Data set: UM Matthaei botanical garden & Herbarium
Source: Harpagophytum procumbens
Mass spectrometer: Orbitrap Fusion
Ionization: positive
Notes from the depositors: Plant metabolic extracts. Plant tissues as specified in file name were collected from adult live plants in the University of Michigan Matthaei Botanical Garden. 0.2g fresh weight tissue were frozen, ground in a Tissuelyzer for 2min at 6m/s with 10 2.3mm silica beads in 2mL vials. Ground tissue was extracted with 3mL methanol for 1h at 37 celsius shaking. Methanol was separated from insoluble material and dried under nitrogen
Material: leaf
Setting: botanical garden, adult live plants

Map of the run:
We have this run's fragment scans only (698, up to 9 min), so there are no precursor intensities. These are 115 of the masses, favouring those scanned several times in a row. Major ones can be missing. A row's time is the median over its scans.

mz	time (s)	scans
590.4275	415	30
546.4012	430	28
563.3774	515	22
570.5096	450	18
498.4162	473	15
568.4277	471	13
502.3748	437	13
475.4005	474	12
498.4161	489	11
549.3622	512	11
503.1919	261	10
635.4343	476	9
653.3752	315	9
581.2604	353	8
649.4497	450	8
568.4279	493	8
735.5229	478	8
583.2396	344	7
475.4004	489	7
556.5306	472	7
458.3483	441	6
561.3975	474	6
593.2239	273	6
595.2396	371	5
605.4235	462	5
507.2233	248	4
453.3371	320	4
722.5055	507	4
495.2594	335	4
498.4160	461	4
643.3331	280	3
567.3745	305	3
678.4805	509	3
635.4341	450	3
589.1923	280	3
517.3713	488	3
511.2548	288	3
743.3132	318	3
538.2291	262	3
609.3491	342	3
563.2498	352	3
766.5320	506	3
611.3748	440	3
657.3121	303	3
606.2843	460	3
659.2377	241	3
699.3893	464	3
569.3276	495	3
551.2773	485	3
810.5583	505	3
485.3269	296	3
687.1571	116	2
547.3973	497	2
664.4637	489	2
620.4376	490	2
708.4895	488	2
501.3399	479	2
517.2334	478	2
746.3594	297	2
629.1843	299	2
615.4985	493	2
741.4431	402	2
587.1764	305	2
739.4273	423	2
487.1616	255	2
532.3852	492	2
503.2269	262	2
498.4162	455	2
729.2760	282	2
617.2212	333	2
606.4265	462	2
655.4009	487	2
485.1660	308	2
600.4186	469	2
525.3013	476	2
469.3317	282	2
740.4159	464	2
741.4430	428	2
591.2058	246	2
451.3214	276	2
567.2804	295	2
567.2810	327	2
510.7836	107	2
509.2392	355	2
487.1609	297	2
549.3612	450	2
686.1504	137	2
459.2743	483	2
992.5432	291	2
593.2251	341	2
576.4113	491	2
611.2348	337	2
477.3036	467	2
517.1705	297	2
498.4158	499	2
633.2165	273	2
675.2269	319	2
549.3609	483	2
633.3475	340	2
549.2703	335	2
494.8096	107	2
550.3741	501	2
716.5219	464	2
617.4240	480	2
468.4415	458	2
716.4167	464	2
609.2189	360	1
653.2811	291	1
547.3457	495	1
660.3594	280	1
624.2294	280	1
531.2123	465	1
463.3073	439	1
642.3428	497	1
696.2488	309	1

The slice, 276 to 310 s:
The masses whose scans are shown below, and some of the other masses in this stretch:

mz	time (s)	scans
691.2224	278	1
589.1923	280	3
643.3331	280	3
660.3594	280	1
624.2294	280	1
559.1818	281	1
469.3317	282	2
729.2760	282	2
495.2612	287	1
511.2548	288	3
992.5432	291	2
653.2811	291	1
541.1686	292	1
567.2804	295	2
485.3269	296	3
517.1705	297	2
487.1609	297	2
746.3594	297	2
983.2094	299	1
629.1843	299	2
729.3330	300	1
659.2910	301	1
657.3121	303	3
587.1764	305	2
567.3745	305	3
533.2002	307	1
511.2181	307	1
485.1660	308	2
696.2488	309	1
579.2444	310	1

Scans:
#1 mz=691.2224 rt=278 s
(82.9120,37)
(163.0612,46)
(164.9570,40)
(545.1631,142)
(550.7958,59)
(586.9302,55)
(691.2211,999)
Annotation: Tentative composition C31H40NaO16+. A better scan would help confirm this.

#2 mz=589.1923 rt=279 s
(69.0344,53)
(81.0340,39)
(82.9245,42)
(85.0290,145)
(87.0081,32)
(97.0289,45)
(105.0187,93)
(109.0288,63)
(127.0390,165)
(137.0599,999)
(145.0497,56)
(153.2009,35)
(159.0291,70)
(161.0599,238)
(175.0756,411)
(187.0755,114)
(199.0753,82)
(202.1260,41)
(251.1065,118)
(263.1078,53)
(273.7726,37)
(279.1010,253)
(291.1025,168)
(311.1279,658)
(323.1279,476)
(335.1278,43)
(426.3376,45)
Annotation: Composition C29H33O13+; not identified further.
Assigned peaks: 69.0344: C4H5O+ | 85.0290: C4H5O2+ | 97.0289: C5H5O2+ | 105.0187: C3H5O4+ | 109.0288: C6H5O2+ | 127.0390: C6H7O3+ | 137.0599: C8H9O2+ | 145.0497: C6H9O4+ | 159.0291: C6H7O5+ | 161.0599: C10H9O2+ | 175.0756: C11H11O2+ | 187.0755: C12H11O2+ | 199.0753: C13H11O2+ | 251.1065: C17H15O2+ | 263.1078: C18H15O2+ | 279.1010: C18H15O3+ | 291.1025: C19H15O3+ | 311.1279: C19H19O4+ | 323.1279: C20H19O4+ | 335.1278: C21H19O4+

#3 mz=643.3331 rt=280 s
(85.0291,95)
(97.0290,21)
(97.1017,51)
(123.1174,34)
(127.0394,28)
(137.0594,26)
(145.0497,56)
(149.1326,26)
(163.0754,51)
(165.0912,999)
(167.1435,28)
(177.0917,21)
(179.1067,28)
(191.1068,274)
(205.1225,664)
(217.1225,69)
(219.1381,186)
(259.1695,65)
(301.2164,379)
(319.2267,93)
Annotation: Tentative composition C32H51O13+.
Assigned peaks: 85.0291: C4H5O2+ | 97.1017: C7H13+ | 145.0497: C6H9O4+ | 163.0754: C10H11O2+ | 165.0912: C10H13O2+ | 191.1068: C12H15O2+ | 205.1225: C13H17O2+ | 217.1225: C14H17O2+ | 219.1381: C14H19O2+ | 259.1695: C17H23O2+ | 301.2164: C20H29O2+ | 319.2267: C20H31O3+

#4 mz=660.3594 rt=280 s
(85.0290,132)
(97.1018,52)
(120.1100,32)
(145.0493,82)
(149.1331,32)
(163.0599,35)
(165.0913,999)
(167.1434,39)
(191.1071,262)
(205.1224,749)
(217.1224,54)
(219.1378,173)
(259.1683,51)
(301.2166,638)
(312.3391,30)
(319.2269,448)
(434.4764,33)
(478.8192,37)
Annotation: Ion C32H54NO13+, likely [M+NH4]+ of C32H50O13; structure open. Likely class: Prenol lipids.
Assigned peaks: 85.0290: C4H5O2+ | 97.1018: C7H13+ | 145.0493: C6H9O4+ | 165.0913: C10H13O2+ | 191.1071: C12H15O2+ | 205.1224: C13H17O2+ | 217.1224: C14H17O2+ | 219.1378: C14H19O2+ | 259.1683: C17H23O2+ | 301.2166: C20H29O2+ | 319.2269: C20H31O3+

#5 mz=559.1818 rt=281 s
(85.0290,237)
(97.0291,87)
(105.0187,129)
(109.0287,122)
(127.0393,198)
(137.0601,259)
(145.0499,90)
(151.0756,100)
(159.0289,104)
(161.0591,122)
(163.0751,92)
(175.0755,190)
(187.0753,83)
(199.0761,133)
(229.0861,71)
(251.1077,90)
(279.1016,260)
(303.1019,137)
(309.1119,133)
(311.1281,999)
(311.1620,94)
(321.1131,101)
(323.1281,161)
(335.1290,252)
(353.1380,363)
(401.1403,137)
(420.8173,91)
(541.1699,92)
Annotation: Composition C28H31O12+; not identified further.
Assigned peaks: 85.0290: C4H5O2+ | 97.0291: C5H5O2+ | 105.0187: C3H5O4+ | 109.0287: C6H5O2+ | 127.0393: C6H7O3+ | 137.0601: C8H9O2+ | 145.0499: C6H9O4+ | 151.0756: C9H11O2+ | 159.0289: C6H7O5+ | 161.0591: C10H9O2+ | 163.0751: C10H11O2+ | 175.0755: C11H11O2+ | 187.0753: C12H11O2+ | 199.0761: C13H11O2+ | 229.0861: C14H13O3+ | 251.1077: C17H15O2+ | 279.1016: C18H15O3+ | 303.1019: C20H15O3+ | 309.1119: C19H17O4+ | 311.1281: C19H19O4+ | 321.1131: C20H17O4+ | 323.1281: C20H19O4+ | 335.1290: C21H19O4+ | 353.1380: C21H21O5+ | 401.1403: C25H21O5+ | 541.1699: C28H29O11+

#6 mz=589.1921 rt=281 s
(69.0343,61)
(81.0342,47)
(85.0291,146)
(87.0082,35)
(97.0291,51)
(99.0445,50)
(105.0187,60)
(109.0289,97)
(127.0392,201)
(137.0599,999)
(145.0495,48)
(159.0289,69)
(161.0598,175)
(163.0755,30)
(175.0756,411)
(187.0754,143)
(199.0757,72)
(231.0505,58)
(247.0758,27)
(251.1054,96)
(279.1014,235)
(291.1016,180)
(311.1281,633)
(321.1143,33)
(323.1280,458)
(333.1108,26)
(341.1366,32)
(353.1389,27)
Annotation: Composition C29H33O13+; not identified further.
Assigned peaks: 69.0343: C4H5O+ | 81.0342: C5H5O+ | 85.0291: C4H5O2+ | 97.0291: C5H5O2+ | 99.0445: C5H7O2+ | 105.0187: C3H5O4+ | 109.0289: C6H5O2+ | 127.0392: C6H7O3+ | 137.0599: C8H9O2+ | 145.0495: C6H9O4+ | 159.0289: C6H7O5+ | 161.0598: C10H9O2+ | 175.0756: C11H11O2+ | 187.0754: C12H11O2+ | 199.0757: C13H11O2+ | 231.0505: C9H11O7+ | 279.1014: C18H15O3+ | 291.1016: C19H15O3+ | 311.1281: C19H19O4+ | 323.1280: C20H19O4+

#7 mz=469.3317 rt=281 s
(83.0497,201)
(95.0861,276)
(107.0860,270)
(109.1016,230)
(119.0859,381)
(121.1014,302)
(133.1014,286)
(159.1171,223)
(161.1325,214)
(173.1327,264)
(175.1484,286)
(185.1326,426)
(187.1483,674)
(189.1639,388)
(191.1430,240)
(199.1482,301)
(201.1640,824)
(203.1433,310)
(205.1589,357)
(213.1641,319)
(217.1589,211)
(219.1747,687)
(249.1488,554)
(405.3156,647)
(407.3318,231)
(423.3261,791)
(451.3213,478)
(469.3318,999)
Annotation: Level 3: related to the [M+H]+ ion of a known compound, C=C(C)C1CCC2(C(=O)O)CCC3(C)C(CCC4C5(C)CCC(=O)C(C)(C)C5C(O)CC43C)C12, with -H2 (-2.0157 Da). Ion C30H45O4+, neutral C30H44O4. The formula is firmer than the structure.
Assigned peaks: 95.0861: C7H11+ | 107.0860: C8H11+ | 109.1016: C8H13+ | 119.0859: C9H11+ | 121.1014: C9H13+ | 133.1014: C10H13+ | 159.1171: C12H15+ | 161.1325: C12H17+ | 173.1327: C13H17+ | 175.1484: C13H19+ | 185.1326: C14H17+ | 187.1483: C14H19+ | 189.1639: C14H21+ | 191.1430: C13H19O+ | 199.1482: C15H19+ | 201.1640: C15H21+ | 203.1433: C14H19O+ | 205.1589: C14H21O+ | 213.1641: C16H21+ | 217.1589: C15H21O+ | 219.1747: C15H23O+ | 405.3156: C29H41O+ | 407.3318: C29H43O+ | 451.3213: C30H43O3+ | 469.3318: C30H45O4+ (precursor)

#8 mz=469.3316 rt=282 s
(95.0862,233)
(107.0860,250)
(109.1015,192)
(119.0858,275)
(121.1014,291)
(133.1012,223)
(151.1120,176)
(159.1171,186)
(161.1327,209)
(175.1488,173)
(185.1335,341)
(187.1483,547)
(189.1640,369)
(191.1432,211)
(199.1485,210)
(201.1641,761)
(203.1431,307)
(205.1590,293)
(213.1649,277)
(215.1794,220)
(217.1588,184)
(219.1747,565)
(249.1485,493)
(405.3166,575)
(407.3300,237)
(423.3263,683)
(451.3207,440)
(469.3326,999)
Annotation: Level 3: related to the [M+H]+ ion of Hederagenin, CC1(C)CCC2(C(=O)O)CCC3(C)C(=CCC4C5(C)CCC(O)C(C)(CO)C5CCC43C)C2C1, with -H4 (-4.0313 Da). That gives C30H44O4 ([M+H]+). The link is tentative.
Assigned peaks: 95.0862: C7H11+ | 107.0860: C8H11+ | 109.1015: C8H13+ | 119.0858: C9H11+ | 121.1014: C9H13+ | 133.1012: C10H13+ | 159.1171: C12H15+ | 161.1327: C12H17+ | 175.1488: C13H19+ | 185.1335: C14H17+ | 187.1483: C14H19+ | 189.1640: C14H21+ | 199.1485: C15H19+ | 201.1641: C15H21+ | 203.1431: C14H19O+ | 205.1590: C14H21O+ | 213.1649: C16H21+ | 215.1794: C16H23+ | 217.1588: C15H21O+ | 219.1747: C15H23O+ | 405.3166: C29H41O+ | 423.3263: C29H43O2+ | 451.3207: C30H43O3+ | 469.3326: C30H45O4+ (precursor)

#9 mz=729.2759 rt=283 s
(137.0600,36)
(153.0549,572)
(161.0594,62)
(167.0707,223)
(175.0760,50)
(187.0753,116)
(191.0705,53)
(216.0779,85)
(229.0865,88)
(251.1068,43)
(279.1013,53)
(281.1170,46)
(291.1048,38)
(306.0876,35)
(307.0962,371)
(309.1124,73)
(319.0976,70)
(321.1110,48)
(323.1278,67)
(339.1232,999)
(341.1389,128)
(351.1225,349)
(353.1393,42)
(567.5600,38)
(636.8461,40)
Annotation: Composition C37H45O15+; not identified further.
Assigned peaks: 153.0549: C8H9O3+ | 161.0594: C10H9O2+ | 167.0707: C9H11O3+ | 175.0760: C11H11O2+ | 187.0753: C12H11O2+ | 191.0705: C11H11O3+ | 229.0865: C14H13O3+ | 251.1068: C17H15O2+ | 279.1013: C18H15O3+ | 281.1170: C18H17O3+ | 307.0962: C19H15O4+ | 309.1124: C19H17O4+ | 319.0976: C20H15O4+ | 321.1110: C20H17O4+ | 323.1278: C20H19O4+ | 339.1232: C20H19O5+ | 341.1389: C20H21O5+ | 351.1225: C21H19O5+ | 353.1393: C21H21O5+

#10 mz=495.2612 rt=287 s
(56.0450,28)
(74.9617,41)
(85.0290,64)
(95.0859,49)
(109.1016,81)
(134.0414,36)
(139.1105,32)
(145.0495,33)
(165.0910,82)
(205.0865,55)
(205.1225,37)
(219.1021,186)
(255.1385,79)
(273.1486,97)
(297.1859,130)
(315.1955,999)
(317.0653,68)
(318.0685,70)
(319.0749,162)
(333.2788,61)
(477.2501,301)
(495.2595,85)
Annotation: Ion C26H39O9+, likely [M+H]+ of C26H38O9; structure open.
Assigned peaks: 85.0290: C4H5O2+ | 95.0859: C7H11+ | 109.1016: C8H13+ | 165.0910: C10H13O2+ | 205.0865: C12H13O3+ | 219.1021: C13H15O3+ | 255.1385: C17H19O2+ | 273.1486: C17H21O3+ | 297.1859: C20H25O2+ | 315.1955: C20H27O3+ | 333.2788: C22H37O2+ | 477.2501: C26H37O8+ | 495.2595: C26H39O9+ (precursor)

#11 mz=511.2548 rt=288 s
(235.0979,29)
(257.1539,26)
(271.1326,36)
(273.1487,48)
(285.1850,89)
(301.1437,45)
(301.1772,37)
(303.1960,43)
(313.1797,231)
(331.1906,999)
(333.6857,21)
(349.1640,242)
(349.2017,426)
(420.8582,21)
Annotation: Ion C26H39O10+, likely [M+H]+ of C26H38O10; structure open.
Assigned peaks: 273.1487: C17H21O3+ | 285.1850: C19H25O2+ | 301.1437: C18H21O4+ | 303.1960: C19H27O3+ | 313.1797: C20H25O3+ | 331.1906: C20H27O4+ | 349.1640: C19H25O6+ | 349.2017: C20H29O5+

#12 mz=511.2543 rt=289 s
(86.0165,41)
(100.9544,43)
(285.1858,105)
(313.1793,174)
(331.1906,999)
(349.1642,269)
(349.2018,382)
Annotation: Composition C26H39O10+; not identified further.
Assigned peaks: 285.1858: C19H25O2+ | 313.1793: C20H25O3+ | 331.1906: C20H27O4+ | 349.1642: C19H25O6+ | 349.2018: C20H29O5+

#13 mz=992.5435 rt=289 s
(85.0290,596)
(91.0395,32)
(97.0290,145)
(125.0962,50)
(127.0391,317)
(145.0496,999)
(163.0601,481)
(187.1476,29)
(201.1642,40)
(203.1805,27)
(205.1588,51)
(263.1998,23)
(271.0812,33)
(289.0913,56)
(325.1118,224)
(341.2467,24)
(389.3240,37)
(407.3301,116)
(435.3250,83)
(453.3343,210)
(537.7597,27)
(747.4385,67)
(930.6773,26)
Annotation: Ion C48H82NO20+, likely [M+NH4]+ of C48H78O20; structure open.
Assigned peaks: 85.0290: C4H5O2+ | 97.0290: C5H5O2+ | 125.0962: C8H13O+ | 127.0391: C6H7O3+ | 145.0496: C6H9O4+ | 163.0601: C6H11O5+ | 201.1642: C15H21+ | 205.1588: C14H21O+ | 289.0913: C12H17O8+ | 325.1118: C12H21O10+ | 407.3301: C29H43O+ | 435.3250: C30H43O2+ | 747.4385: C34H67O17+

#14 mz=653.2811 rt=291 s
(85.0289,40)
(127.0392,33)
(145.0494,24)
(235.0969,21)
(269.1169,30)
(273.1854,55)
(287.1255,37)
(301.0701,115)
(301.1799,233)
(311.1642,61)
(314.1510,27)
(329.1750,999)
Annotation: Tentative composition C32H45O14+.
Assigned peaks: 85.0289: C4H5O2+ | 273.1854: C18H25O2+ | 301.0701: C16H13O6+ | 301.1799: C19H25O3+ | 311.1642: C20H23O3+ | 329.1750: C20H25O4+

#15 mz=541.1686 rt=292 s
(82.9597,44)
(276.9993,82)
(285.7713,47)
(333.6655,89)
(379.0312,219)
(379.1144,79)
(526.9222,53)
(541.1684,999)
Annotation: [M+Na]+ of C26H30O11; a weak lead is Phellamurin, CC(C)=CCc1c(OC2OC(CO)C(O)C(O)C2O)cc(O)c2c1OC(c1ccc(O)cc1)C(O)C2=O or something close to it.
Assigned peaks: 379.0312: C16H11O11+ | 379.1144: C20H20NaO6+ | 541.1684: C26H30NaO11+ (precursor)

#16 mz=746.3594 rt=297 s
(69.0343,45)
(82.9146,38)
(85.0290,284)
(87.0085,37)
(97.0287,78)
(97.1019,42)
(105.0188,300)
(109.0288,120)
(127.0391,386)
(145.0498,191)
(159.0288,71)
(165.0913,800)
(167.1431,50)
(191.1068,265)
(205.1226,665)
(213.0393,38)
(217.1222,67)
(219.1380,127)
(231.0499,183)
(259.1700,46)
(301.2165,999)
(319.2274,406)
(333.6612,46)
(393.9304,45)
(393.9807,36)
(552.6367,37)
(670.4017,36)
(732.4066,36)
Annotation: Ion C35H56NO16+, likely [M+NH4]+ of C35H52O16; structure open.
Assigned peaks: 69.0343: C4H5O+ | 85.0290: C4H5O2+ | 97.0287: C5H5O2+ | 97.1019: C7H13+ | 105.0188: C3H5O4+ | 109.0288: C6H5O2+ | 127.0391: C6H7O3+ | 145.0498: C6H9O4+ | 159.0288: C6H7O5+ | 165.0913: C10H13O2+ | 167.1431: C11H19O+ | 191.1068: C12H15O2+ | 205.1226: C13H17O2+ | 217.1222: C14H17O2+ | 219.1380: C14H19O2+ | 231.0499: C9H11O7+ | 259.1700: C17H23O2+ | 301.2165: C20H29O2+ | 319.2274: C20H31O3+

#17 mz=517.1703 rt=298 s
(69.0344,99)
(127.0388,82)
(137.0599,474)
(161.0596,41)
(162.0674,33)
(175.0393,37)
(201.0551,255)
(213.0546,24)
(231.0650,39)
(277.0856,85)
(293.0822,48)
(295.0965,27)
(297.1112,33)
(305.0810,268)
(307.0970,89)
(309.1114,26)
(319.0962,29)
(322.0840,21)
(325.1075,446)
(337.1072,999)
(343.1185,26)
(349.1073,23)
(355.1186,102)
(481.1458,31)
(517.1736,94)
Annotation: Composition C26H29O11+; not identified further. Likely class: 2-arylbenzofuran flavonoids.
Assigned peaks: 69.0344: C4H5O+ | 127.0388: C6H7O3+ | 137.0599: C8H9O2+ | 161.0596: C10H9O2+ | 201.0551: C12H9O3+ | 277.0856: C18H13O3+ | 293.0822: C18H13O4+ | 305.0810: C19H13O4+ | 307.0970: C19H15O4+ | 325.1075: C19H17O5+ | 337.1072: C20H17O5+ | 355.1186: C20H19O6+ | 517.1736: C26H29O11+ (precursor)

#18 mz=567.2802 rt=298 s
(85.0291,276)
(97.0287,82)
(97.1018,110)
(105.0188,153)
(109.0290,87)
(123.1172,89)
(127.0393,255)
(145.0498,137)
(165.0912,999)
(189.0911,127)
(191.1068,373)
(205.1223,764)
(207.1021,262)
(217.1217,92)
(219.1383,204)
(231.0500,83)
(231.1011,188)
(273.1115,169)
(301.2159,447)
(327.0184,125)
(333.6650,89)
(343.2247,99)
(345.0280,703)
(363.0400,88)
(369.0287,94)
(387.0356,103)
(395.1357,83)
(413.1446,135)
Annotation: Ion C29H43O11+, likely [M+H]+ of C29H42O11; structure open. Likely class: Prenol lipids.
Assigned peaks: 85.0291: C4H5O2+ | 97.0287: C5H5O2+ | 97.1018: C7H13+ | 105.0188: C3H5O4+ | 109.0290: C6H5O2+ | 123.1172: C9H15+ | 127.0393: C6H7O3+ | 145.0498: C6H9O4+ | 165.0912: C10H13O2+ | 189.0911: C12H13O2+ | 191.1068: C12H15O2+ | 205.1223: C13H17O2+ | 207.1021: C12H15O3+ | 217.1217: C14H17O2+ | 219.1383: C14H19O2+ | 231.0500: C9H11O7+ | 231.1011: C14H15O3+ | 273.1115: C16H17O4+ | 301.2159: C20H29O2+ | 395.1357: C19H23O9+ | 413.1446: C19H25O10+

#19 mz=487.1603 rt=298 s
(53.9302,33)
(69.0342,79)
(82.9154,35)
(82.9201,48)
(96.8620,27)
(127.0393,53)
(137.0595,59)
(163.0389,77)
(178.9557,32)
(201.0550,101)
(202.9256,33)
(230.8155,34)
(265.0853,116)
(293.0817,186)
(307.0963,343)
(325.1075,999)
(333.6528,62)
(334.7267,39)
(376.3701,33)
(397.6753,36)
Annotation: Composition C25H27O10+; not identified further.
Assigned peaks: 69.0342: C4H5O+ | 127.0393: C6H7O3+ | 137.0595: C8H9O2+ | 163.0389: C9H7O3+ | 201.0550: C12H9O3+ | 265.0853: C17H13O3+ | 293.0817: C18H13O4+ | 307.0963: C19H15O4+ | 325.1075: C19H17O5+

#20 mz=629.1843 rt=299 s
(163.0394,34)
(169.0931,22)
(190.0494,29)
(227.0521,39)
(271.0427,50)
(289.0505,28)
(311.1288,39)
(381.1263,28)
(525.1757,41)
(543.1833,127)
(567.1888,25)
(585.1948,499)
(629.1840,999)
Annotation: Ion C29H34NaO14+, likely [M+Na]+ of C29H34O14; structure open.
Assigned peaks: 163.0394: C9H7O3+ | 227.0521: C8H12NaO6+ | 271.0427: C9H12NaO8+ | 311.1288: C19H19O4+ | 543.1833: C26H32NaO11+ | 585.1948: C28H34NaO12+ | 629.1840: C29H34NaO14+ (precursor)

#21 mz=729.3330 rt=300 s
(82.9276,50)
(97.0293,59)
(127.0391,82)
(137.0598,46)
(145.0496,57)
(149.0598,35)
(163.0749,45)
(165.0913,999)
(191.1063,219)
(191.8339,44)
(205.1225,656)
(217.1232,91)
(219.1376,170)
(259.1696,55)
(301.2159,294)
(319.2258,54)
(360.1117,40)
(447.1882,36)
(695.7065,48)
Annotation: Elutes with scan 16, and together they fit one molecule, C35H52O16, as [M+NH4]+ there and [M+H]+ here. Going by this scan only: Tentative formulas, best first: C35H53O16+, score 0.84. Top candidate: [M+H]+ of C35H52O16. Assuming C35H53O16+: peaks explained: 319.2258 C20H31O3+, 301.2159 C20H29O2+, 259.1696 C17H23O2+, 219.1376 C14H19O2+, 217.1232 C14H17O2+, 205.1225 C13H17O2+, 191.1063 C12H15O2+, 165.0913 C10H13O2+, 163.0749 C10H11O2+, 145.0496 C6H9O4+, 137.0598 C8H9O2+, 127.0391 C6H7O3+, 97.0293 C5H5O2+.

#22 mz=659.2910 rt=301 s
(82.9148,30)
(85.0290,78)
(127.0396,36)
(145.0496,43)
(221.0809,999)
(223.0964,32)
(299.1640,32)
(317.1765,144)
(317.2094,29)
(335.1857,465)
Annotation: Tentative composition C31H47O15+.
Assigned peaks: 85.0290: C4H5O2+ | 145.0496: C6H9O4+ | 221.0809: C12H13O4+ | 317.1765: C19H25O4+ | 335.1857: C19H27O5+

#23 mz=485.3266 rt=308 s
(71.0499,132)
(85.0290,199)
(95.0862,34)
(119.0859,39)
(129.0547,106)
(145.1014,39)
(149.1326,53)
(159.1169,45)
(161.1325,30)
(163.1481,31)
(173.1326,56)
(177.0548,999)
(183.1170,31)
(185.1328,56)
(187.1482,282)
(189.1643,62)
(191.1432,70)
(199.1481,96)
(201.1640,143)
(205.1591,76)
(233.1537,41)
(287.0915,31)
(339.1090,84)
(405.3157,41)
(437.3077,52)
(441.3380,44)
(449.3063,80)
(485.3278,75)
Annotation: Composition C30H45O5+; not identified further. A better scan would help confirm this.
Assigned peaks: 71.0499: C4H7O+ | 85.0290: C4H5O2+ | 129.0547: C6H9O3+ | 149.1326: C11H17+ | 159.1169: C12H15+ | 173.1326: C13H17+ | 177.0548: C10H9O3+ | 185.1328: C14H17+ | 187.1482: C14H19+ | 189.1643: C14H21+ | 191.1432: C13H19O+ | 199.1481: C15H19+ | 201.1640: C15H21+ | 205.1591: C14H21O+ | 233.1537: C15H21O2+ | 405.3157: C29H41O+ | 437.3077: C29H41O3+ | 441.3380: C29H45O3+ | 449.3063: C30H41O3+ | 485.3278: C30H45O5+ (precursor)

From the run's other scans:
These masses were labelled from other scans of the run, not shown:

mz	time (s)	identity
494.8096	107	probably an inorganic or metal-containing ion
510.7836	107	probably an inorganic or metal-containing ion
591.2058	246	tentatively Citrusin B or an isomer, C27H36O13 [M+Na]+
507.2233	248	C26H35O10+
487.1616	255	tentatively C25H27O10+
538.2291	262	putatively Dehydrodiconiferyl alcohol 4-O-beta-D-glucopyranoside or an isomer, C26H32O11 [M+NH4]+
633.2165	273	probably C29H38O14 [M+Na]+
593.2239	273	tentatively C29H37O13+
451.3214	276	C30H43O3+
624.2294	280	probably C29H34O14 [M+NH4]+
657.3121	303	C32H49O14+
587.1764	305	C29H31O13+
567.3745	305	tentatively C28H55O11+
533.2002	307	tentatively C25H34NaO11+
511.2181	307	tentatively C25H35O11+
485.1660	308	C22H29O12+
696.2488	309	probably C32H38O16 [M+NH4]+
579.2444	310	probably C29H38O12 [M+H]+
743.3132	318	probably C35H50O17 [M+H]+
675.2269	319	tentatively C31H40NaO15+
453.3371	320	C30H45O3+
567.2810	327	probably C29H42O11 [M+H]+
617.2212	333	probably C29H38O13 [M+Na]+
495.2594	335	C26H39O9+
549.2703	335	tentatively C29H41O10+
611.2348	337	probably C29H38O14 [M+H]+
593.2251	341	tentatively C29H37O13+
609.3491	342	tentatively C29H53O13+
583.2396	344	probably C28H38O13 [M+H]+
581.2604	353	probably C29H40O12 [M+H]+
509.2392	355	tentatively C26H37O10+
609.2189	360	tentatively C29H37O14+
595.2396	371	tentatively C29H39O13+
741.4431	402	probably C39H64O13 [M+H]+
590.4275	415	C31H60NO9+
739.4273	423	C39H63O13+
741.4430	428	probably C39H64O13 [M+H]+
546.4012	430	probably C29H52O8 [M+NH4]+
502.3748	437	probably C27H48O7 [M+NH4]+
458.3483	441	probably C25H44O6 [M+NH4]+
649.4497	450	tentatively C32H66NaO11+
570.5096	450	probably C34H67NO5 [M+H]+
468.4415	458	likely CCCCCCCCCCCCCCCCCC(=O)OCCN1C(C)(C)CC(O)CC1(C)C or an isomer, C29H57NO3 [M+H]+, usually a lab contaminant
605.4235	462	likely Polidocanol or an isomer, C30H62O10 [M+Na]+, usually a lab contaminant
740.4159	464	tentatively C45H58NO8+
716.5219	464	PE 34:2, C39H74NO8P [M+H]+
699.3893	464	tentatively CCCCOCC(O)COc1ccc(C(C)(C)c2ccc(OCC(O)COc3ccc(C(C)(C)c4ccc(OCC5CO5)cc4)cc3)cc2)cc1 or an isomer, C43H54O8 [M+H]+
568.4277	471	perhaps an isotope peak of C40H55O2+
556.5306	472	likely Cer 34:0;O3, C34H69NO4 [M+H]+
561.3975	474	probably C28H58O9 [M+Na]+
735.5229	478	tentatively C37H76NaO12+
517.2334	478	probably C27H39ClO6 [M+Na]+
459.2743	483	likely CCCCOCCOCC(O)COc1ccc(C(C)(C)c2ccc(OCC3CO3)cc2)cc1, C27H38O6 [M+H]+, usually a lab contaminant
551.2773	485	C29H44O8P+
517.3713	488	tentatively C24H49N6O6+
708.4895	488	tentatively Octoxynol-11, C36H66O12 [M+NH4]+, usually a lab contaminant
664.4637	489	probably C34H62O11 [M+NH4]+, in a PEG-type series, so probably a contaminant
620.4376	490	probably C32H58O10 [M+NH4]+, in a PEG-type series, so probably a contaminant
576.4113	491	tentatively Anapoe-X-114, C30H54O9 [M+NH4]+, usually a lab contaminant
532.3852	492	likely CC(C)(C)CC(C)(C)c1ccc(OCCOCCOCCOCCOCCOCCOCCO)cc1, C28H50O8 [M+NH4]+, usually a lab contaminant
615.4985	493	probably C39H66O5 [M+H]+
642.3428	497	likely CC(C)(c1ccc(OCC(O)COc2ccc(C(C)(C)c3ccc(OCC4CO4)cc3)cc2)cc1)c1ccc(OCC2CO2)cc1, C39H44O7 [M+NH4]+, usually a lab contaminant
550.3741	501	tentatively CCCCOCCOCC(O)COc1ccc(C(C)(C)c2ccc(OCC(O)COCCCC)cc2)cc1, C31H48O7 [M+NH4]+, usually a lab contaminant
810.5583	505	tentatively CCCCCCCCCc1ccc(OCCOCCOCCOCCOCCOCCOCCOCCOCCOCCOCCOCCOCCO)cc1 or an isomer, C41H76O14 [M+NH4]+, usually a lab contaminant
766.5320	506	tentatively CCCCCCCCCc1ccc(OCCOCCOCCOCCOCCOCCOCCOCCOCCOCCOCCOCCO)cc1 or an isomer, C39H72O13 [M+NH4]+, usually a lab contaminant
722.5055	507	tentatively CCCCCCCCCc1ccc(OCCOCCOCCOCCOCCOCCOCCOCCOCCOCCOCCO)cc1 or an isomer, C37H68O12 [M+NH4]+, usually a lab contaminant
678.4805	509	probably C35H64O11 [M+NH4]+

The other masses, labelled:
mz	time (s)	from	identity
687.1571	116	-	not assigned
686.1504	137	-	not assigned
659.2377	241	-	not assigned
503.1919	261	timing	probably [M+H-H2O]+ of the molecule that gives 538.2291 (C26H32O11)
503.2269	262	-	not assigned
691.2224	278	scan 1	tentatively C31H40NaO16+
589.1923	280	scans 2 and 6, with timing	probably [M+H-H2O]+ of the molecule that gives 624.2294 (C29H34O14)
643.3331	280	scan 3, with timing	probably [M+H]+ of the molecule that gives 660.3594 (C32H50O13)
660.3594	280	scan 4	probably C32H50O13 [M+NH4]+
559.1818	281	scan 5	C28H31O12+
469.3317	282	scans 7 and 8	probably C30H44O4 [M+H]+
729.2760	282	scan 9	C37H45O15+
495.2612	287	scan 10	probably C26H38O9 [M+H]+
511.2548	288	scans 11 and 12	probably C26H38O10 [M+H]+
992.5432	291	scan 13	probably C48H78O20 [M+NH4]+
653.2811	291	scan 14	tentatively C32H45O14+
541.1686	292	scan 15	tentatively Phellamurin or an isomer, C26H30O11 [M+Na]+
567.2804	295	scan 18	probably C29H42O11 [M+H]+
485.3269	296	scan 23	probably C30H45O5+
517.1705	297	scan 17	C26H29O11+
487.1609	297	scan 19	C25H27O10+
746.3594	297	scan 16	probably C35H52O16 [M+NH4]+
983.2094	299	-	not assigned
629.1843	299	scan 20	probably C29H34O14 [M+Na]+
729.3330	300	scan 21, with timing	probably [M+H]+ of the molecule that gives 746.3594 (C35H52O16)
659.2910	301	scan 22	tentatively C31H47O15+
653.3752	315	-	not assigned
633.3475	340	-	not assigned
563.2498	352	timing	probably [M+H-H2O]+ of the molecule that gives 581.2604 (C29H40O12)
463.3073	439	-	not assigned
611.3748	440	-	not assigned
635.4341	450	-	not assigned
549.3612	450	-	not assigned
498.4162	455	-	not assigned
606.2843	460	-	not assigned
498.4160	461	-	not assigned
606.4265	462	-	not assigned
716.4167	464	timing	probably [M+NH4]+ of the molecule that gives 699.3893 (C43H54O8)
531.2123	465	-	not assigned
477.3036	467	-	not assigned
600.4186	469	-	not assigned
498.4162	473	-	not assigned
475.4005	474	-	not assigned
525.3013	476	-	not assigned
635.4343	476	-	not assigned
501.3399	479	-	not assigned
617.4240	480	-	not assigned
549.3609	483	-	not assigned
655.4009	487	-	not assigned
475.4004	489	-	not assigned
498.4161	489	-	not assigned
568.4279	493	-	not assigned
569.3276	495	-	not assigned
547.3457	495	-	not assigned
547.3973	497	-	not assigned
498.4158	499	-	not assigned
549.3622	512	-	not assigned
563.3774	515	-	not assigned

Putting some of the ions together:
- At 262 s, 2 masses probably come from one molecule, putatively Dehydrodiconiferyl alcohol 4-O-beta-D-glucopyranoside or an isomer (C26H32O11): 538.2291 [M+NH4]+ and 503.1919 [M+H-H2O]+.
- At 280 s, 2 masses probably come from one molecule, C32H50O13: 660.3594 [M+NH4]+ and 643.3331 [M+H]+.
- At 280 s, 2 masses probably come from one molecule, C29H34O14: 624.2294 [M+NH4]+ and 589.1923 [M+H-H2O]+.
- At 297 s, 2 masses probably come from one molecule, C35H52O16: 746.3594 [M+NH4]+ and 729.3330 [M+H]+.
- At 353 s, 2 masses probably come from one molecule, C29H40O12: 581.2604 [M+H]+ and 563.2498 [M+H-H2O]+.
- At 464 s, 2 masses probably come from one molecule, tentatively CCCCOCC(O)COc1ccc(C(C)(C)c2ccc(OCC(O)COc3ccc(C(C)(C)c4ccc(OCC5CO5)cc4)cc3)cc2)cc1 or an isomer (C43H54O8): 699.3893 [M+H]+ and 716.4167 [M+NH4]+.